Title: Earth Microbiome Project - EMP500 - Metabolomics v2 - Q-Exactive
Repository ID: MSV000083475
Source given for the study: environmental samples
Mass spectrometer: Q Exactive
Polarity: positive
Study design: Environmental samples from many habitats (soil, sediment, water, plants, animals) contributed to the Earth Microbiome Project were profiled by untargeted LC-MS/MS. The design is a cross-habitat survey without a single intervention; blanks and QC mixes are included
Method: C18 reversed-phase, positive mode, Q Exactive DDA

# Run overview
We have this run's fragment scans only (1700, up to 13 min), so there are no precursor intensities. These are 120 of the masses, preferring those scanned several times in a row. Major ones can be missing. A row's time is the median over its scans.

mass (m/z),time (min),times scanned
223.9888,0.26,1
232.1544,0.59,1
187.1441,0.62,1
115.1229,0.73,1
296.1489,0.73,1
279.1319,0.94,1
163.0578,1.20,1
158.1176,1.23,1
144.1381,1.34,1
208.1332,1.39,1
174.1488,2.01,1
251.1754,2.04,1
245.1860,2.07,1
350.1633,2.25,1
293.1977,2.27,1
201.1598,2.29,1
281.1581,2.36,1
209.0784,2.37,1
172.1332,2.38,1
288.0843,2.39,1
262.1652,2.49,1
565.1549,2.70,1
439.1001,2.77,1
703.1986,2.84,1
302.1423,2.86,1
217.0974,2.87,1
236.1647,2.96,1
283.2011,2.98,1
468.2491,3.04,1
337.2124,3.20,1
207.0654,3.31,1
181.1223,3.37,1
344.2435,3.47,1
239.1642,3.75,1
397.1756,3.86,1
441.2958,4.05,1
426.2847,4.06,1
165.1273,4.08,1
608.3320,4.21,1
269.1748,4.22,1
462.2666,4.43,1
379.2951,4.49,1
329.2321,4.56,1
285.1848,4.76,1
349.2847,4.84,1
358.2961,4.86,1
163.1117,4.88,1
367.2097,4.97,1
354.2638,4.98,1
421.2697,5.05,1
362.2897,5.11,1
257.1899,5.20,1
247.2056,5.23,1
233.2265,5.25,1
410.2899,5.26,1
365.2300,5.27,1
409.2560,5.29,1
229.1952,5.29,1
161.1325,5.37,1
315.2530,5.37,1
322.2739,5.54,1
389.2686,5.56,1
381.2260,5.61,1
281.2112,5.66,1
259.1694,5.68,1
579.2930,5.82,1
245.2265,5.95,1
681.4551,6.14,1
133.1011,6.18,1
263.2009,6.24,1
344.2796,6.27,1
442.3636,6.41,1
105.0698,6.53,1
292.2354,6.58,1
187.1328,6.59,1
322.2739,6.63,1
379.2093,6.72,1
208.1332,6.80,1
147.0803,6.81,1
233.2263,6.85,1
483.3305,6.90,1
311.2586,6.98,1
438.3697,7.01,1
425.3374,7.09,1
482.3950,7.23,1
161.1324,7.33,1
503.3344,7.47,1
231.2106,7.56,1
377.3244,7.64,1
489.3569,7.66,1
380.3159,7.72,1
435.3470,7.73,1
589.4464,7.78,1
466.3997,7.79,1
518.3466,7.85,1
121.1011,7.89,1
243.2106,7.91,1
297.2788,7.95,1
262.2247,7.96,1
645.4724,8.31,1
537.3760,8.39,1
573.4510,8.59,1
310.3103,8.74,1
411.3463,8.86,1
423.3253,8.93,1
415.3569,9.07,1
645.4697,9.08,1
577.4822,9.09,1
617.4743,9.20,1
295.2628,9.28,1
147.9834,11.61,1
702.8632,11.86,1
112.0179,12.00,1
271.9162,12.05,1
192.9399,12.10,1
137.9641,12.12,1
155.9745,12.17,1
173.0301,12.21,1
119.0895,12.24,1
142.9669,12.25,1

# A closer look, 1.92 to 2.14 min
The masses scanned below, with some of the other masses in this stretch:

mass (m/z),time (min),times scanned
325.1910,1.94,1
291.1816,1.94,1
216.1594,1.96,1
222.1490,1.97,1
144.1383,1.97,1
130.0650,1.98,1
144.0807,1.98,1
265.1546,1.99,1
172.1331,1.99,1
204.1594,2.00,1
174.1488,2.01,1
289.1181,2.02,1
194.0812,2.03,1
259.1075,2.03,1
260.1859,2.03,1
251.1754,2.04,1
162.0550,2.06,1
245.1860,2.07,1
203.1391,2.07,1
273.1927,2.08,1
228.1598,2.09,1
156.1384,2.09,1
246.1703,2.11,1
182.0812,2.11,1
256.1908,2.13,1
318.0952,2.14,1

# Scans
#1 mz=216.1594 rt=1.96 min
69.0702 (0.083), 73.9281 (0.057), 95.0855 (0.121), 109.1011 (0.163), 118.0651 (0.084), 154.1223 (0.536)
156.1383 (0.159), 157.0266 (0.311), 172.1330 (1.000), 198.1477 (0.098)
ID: Ion C11H22NO3+, likely [M+H]+ of C11H21NO3; structure open. Confidence 0.77. Class: Carboxylic acids and derivatives.
Peaks:
  69.0702: C5H9+ loss of C6H13NO3
  95.0855: C7H11+ loss of C4H11NO3
  109.1011: C8H13+ loss of C3H9NO3
  118.0651: C8H8N+
  154.1223: C9H16NO+ loss of C2H6O2
  156.1383: C9H18NO+ loss of C2H4O2
  172.1330: C9H18NO2+ loss of C2H4O
Structure candidates for C11H21NO3 [M+H]+, most likely first:
  0.27 CCC=CCCCNC(C(=O)O)C(C)O
  0.73 none of these

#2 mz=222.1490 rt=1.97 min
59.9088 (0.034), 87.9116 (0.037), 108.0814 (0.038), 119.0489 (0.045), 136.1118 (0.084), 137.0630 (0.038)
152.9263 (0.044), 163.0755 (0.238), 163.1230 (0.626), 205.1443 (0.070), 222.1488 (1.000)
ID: The ion is C13H20NO2+. A better scan would help confirm this.

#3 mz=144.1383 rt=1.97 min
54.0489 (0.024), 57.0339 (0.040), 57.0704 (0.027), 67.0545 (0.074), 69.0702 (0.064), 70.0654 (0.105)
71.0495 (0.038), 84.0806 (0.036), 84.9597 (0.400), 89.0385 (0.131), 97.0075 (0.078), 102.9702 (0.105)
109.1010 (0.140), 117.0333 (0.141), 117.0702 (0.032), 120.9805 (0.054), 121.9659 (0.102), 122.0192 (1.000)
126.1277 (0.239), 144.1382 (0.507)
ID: Ion C8H18NO+, likely [M+H]+ of C8H17NO; structure open. Much of the strong signal is not assigned to this ion.

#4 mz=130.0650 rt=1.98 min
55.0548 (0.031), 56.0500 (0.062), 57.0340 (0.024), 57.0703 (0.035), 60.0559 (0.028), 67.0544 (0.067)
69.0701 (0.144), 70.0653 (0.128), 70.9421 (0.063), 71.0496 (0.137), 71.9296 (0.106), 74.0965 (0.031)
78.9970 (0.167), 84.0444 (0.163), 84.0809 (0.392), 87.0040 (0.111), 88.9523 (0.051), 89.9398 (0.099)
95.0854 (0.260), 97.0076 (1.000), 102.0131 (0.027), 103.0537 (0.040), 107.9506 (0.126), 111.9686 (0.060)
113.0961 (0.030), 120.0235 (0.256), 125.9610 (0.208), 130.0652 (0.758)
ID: Best ion formula, uncertain: C9H8N+. A better scan would help confirm this. Much of the strong signal is not assigned to this ion.

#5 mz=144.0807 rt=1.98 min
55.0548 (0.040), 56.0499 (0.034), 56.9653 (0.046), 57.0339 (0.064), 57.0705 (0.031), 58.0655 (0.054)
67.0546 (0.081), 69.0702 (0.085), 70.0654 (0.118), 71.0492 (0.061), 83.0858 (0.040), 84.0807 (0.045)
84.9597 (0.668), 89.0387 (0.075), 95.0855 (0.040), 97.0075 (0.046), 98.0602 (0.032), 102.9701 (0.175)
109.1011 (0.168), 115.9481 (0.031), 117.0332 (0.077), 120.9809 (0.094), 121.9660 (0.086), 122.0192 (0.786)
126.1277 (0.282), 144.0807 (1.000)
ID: Best ion formula, uncertain: C10H10N+. Much of the strong signal is not assigned to this ion.

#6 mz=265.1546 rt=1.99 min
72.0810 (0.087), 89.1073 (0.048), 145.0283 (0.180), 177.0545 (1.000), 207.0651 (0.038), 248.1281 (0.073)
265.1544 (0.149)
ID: Neutral formula C14H20N2O3 ([M+H]+); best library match Feruloylputrescine, SMILES COc1cc(C=CC(=O)NCCCCN)ccc1O. Compound class: Phenylpropanoids and polyketides / Cinnamic acids and derivatives.
Peaks:
  72.0810: C4H10N+ loss of C10H11NO3
  89.1073: C4H13N2+ loss of C10H8O3
  145.0283: C9H5O2+
  177.0545: C10H9O3+ feruloyl acylium
  248.1281: C14H18NO3+ loss of NH3
  265.1544: precursor

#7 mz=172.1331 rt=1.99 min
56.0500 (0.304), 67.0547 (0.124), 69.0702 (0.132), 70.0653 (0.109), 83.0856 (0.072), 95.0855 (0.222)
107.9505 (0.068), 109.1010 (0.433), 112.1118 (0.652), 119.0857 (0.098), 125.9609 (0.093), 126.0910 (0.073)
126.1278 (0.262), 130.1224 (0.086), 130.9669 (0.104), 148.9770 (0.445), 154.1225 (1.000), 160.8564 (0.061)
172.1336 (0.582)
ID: The ion is C9H18NO2+. Confidence 0.97.
Peaks:
  56.0500: C3H6N+ loss of C6H12O2
  67.0547: C5H7+ loss of C4H11NO2
  69.0702: C5H9+ loss of C4H9NO2
  70.0653: C4H8N+ loss of C5H10O2
  83.0856: C6H11+ loss of C3H7NO2
  95.0855: C7H11+ loss of C2H7NO2
  109.1010: C8H13+ loss of CH5NO2
  112.1118: C7H14N+ loss of C2H4O2
  119.0857: C9H11+ loss of 2 H2O + NH3
  126.0910: C7H12NO+ loss of C2H6O
  126.1278: C8H16N+ loss of CH2O2
  130.1224: C7H16NO+ loss of C2H2O
  154.1225: C9H16NO+ loss of H2O
  172.1336: precursor

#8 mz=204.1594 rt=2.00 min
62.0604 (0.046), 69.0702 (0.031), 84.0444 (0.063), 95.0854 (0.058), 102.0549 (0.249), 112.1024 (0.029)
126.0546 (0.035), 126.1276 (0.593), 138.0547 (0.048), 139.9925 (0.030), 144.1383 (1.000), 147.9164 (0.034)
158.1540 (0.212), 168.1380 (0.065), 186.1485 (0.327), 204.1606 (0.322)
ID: Ion C10H22NO3+, likely [M+H]+ of C10H21NO3; structure open. Confidence 0.96. Class: Carboxylic acids and derivatives.
Peaks:
  62.0604: C2H8NO+ loss of C8H14O2
  84.0444: C4H6NO+
  95.0854: C7H11+
  102.0549: C4H8NO2+ loss of C6H14O
  126.1276: C8H16N+ loss of C2H6O3
  144.1383: C8H18NO+ loss of C2H4O2
  158.1540: C9H20NO+ loss of CH2O2
  168.1380: C10H18NO+ loss of 2 H2O
  186.1485: C10H20NO2+ loss of H2O
  204.1606: precursor

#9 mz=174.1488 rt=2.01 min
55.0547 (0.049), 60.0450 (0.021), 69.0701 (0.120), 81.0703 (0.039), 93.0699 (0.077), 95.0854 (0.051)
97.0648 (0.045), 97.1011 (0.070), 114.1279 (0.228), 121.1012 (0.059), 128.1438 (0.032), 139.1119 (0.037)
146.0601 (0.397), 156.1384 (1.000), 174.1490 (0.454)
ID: Tentatively 9-aminononanoic acid, NCCCCCCCCC(=O)O (C9H19NO2, [M+H]+). Confidence 0.64.
Peaks:
  55.0547: C4H7+ loss of C5H13NO2
  69.0701: C5H9+ loss of C4H11NO2
  93.0699: C7H9+
  95.0854: C7H11+
  97.0648: C6H9O+
  97.1011: C7H13+ loss of C2H7NO2
  114.1279: C7H16N+ loss of C2H4O2
  156.1384: C9H18NO+ loss of H2O
  174.1490: precursor
Structure candidates for C9H19NO2 [M+H]+, most likely first:
  0.64 9-aminononanoic acid, NCCCCCCCCC(=O)O
  0.36 none of these

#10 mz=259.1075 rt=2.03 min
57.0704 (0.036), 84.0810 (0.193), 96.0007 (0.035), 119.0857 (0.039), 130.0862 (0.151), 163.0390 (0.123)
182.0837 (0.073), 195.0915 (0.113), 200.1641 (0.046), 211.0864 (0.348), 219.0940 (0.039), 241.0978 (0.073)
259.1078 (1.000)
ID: Ion C14H15N2O3+, likely [M+H]+ of C14H14N2O3; structure open. Confidence 0.77.
Peaks:
  57.0704: C4H9+
  84.0810: C5H10N+ loss of C9H5NO3
  119.0857: C9H11+ loss of C5H4N2O3
  163.0390: C9H7O3+ loss of C5H8N2
  182.0837: C12H10N2+•
  195.0915: C13H11N2+ loss of CH2O2 + H2O
  211.0864: C13H11N2O+ loss of CH4O2
  241.0978: C14H13N2O2+ loss of H2O
  259.1078: precursor
Structure candidates for C14H14N2O3 [M+H]+, most likely first:
  0.25 Pyridindolol, OCc1cc2c([nH]c3ccccc32)c(C(O)CO)n1
  0.07 OCC(O)C(O)c1nccc2c1[nH]c1ccccc12 (in silico)
  0.68 none of these

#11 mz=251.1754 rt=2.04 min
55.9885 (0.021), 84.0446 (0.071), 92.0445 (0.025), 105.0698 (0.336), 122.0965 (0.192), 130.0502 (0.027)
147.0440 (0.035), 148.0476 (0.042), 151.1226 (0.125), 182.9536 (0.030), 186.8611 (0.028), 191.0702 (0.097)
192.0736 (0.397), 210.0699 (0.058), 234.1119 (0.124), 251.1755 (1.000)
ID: Best ion formula, uncertain: C14H23N2O2+. Confidence 0.59.
Peaks:
  84.0446: C4H6NO+ loss of C10H17NO
  105.0698: C8H9+ loss of C6H14N2O2
  122.0965: C8H12N+ loss of C6H11NO2
  151.1226: C9H15N2+ loss of C5H8O2
  251.1755: precursor

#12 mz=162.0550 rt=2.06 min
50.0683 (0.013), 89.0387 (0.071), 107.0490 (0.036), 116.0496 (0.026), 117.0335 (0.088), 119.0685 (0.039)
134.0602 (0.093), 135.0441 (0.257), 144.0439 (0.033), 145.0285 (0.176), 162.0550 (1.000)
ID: The ion is C9H8NO2+. Confidence 1.00.
Peaks:
  89.0387: C7H5+ loss of C2H3NO2
  107.0490: C7H7O+ loss of C2HNO
  116.0496: C8H6N+ loss of CH2O2
  117.0335: C8H5O+ loss of CH3NO
  134.0602: C8H8NO+ loss of CO
  135.0441: C8H7O2+ loss of HCN
  144.0439: C9H6NO+ loss of H2O
  145.0285: C9H5O2+ loss of NH3
  162.0550: precursor

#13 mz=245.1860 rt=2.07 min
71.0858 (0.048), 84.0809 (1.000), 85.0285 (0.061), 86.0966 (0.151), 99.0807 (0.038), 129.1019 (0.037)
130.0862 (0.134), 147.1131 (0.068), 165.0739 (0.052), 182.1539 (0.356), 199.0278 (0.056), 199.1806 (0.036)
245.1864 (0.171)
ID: Ion C12H25N2O3+, likely [M+H]+ of C12H24N2O3; structure open. Confidence 0.97. Class: Carboxylic acids and derivatives.
Peaks:
  71.0858: C5H11+ loss of C7H14N2O3
  84.0809: C5H10N+ loss of C7H15NO3
  85.0285: C4H5O2+ loss of C8H20N2O
  86.0966: C5H12N+ loss of C7H13NO3
  130.0862: C6H12NO2+ loss of C6H13NO
  147.1131: C6H15N2O2+ loss of C6H10O
  182.1539: C11H20NO+ loss of CH5NO2
  245.1864: precursor
Structure candidates for C12H24N2O3 [M+H]+, most likely first:
  0.19 2-amino-6-(hexanoylamino)hexanoic acid, CCCCCC(=O)NCCCCC(N)C(=O)O
  0.14 6-amino-2-(hexanoylamino)hexanoic acid, CCCCCC(=O)NC(CCCCN)C(=O)O
  0.67 none of these

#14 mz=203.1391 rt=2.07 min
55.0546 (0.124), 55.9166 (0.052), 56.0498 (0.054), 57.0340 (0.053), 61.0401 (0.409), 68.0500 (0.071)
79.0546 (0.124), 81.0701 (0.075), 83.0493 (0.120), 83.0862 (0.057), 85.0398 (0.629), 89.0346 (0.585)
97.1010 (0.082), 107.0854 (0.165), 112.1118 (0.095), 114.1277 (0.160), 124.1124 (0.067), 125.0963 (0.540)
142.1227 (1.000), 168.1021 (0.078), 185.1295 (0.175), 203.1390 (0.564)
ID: Ion C9H19N2O3+, likely [M+H]+ of C9H18N2O3; structure open. Confidence 0.89.
Peaks:
  55.0546: C4H7+ loss of C5H12N2O3
  56.0498: C3H6N+ loss of C6H13NO3
  57.0340: C3H5O+ loss of C6H14N2O2
  68.0500: C4H6N+ loss of C5H13NO3
  79.0546: C6H7+
  81.0701: C6H9+ loss of C3H10N2O3
  83.0493: C5H7O+ loss of C4H12N2O2
  83.0862: C6H11+ loss of C3H8N2O3
  85.0398: C3H5N2O+ loss of C6H14O2
  89.0346: C2H5N2O2+ loss of C7H14O
  97.1010: C7H13+ loss of C2H6N2O3
  107.0854: C8H11+
  112.1118: C7H14N+ loss of C2H5NO3
  114.1277: C7H16N+ loss of C2H3NO3
  124.1124: C8H14N+ loss of CH5NO3
  125.0963: C8H13O+ loss of CH6N2O2
  142.1227: C8H16NO+ loss of CH3NO2
  168.1021: C9H14NO2+ loss of H2O + NH3
  203.1390: precursor

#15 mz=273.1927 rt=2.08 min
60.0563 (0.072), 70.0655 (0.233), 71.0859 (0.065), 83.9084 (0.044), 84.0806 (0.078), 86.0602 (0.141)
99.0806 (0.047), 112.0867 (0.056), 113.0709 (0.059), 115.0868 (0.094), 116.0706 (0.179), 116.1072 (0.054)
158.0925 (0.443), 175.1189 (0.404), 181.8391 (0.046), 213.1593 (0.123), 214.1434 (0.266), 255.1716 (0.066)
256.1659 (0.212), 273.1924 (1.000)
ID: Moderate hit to Arg-C6:0, CCCCCC(=O)NC(CCCNC(=N)N)C(=O)O; C12H24N4O3 as [M+H]+. The formula is firmer than the structure.
Peaks:
  70.0655: C4H8N+
  71.0859: C5H11+
  86.0602: C4H8NO+ loss of C8H17N3O2
  99.0806: C6H11O+ loss of C6H14N4O2
  112.0867: C5H10N3+ loss of C7H15NO3
  113.0709: C5H9N2O+ loss of C7H16N2O2
  115.0868: C5H11N2O+ loss of C7H14N2O2
  116.0706: C5H10NO2+ loss of C7H15N3O
  116.1072: C6H14NO+ loss of C6H11N3O2
  158.0925: C6H12N3O2+ loss of C6H13NO
  175.1189: C6H15N4O2+ loss of C6H10O
  213.1593: C11H21N2O2+ loss of CH4N2O
  214.1434: C11H20NO3+ loss of CH5N3
  256.1659: C12H22N3O3+ loss of NH3
  273.1924: precursor

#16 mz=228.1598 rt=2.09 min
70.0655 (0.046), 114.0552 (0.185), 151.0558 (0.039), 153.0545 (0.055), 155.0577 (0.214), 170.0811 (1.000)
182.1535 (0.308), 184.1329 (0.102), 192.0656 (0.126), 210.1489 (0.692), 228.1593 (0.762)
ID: Best ion formula, uncertain: C12H22NO3+. Confidence 0.86.
Peaks:
  70.0655: C4H8N+ loss of C8H14O3
  114.0552: C5H8NO2+ loss of C7H14O
  170.0811: C8H12NO3+ loss of C4H10
  182.1535: C11H20NO+ loss of CH2O2
  184.1329: C10H18NO2+ loss of C2H4O
  210.1489: C12H20NO2+ loss of H2O
  228.1593: precursor

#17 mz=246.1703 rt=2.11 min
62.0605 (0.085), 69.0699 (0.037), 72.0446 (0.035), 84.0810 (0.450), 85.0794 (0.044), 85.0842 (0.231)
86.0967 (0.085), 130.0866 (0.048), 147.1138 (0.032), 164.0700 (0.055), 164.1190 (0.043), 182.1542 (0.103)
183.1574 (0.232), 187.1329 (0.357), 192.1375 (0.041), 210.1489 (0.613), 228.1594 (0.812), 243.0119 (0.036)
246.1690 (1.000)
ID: The ion is C12H24NO4+. Confidence 0.96.
Peaks:
  62.0605: C2H8NO+ loss of C10H16O3
  69.0699: C5H9+ loss of C7H15NO4
  72.0446: C3H6NO+ loss of C9H18O3
  84.0810: C5H10N+ loss of C7H14O4
  86.0967: C5H12N+ loss of C7H12O4
  130.0866: C6H12NO2+ loss of C6H12O2
  182.1542: C11H20NO+ loss of CH2O2 + H2O
  187.1329: C10H19O3+ loss of C2H5NO
  192.1375: C12H18NO+ loss of 3 H2O
  210.1489: C12H20NO2+ loss of 2 H2O
  228.1594: C12H22NO3+ loss of H2O
  246.1690: precursor

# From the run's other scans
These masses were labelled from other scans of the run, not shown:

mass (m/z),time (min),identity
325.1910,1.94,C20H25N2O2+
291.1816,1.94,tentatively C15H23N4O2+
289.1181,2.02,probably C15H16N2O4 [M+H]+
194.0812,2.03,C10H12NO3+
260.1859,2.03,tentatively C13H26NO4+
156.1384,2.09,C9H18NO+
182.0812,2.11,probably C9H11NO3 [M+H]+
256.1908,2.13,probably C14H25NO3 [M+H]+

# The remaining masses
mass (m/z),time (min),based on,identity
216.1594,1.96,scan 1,probably C11H21NO3 [M+H]+
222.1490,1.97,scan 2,probably C13H20NO2+
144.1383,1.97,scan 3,probably C8H17NO [M+H]+ (the spectrum may be mixed)
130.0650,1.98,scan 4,tentatively C9H8N+ (the spectrum may be mixed)
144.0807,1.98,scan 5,tentatively C10H10N+ (the spectrum may be mixed)
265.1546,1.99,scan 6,"putatively Feruloylputrescine, C14H20N2O3 [M+H]+"
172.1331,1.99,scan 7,C9H18NO2+
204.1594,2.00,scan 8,probably C10H21NO3 [M+H]+
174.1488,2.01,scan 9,"tentatively 9-aminononanoic acid, C9H19NO2 [M+H]+"
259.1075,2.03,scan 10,probably C14H14N2O3 [M+H]+
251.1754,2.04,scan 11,tentatively C14H23N2O2+
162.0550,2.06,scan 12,C9H8NO2+
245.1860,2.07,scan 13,probably C12H24N2O3 [M+H]+
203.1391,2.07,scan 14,probably C9H18N2O3 [M+H]+
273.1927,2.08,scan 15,"tentatively Arg-C6:0 or an isomer, C12H24N4O3 [M+H]+"
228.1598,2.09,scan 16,tentatively C12H22NO3+
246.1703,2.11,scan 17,C12H24NO4+
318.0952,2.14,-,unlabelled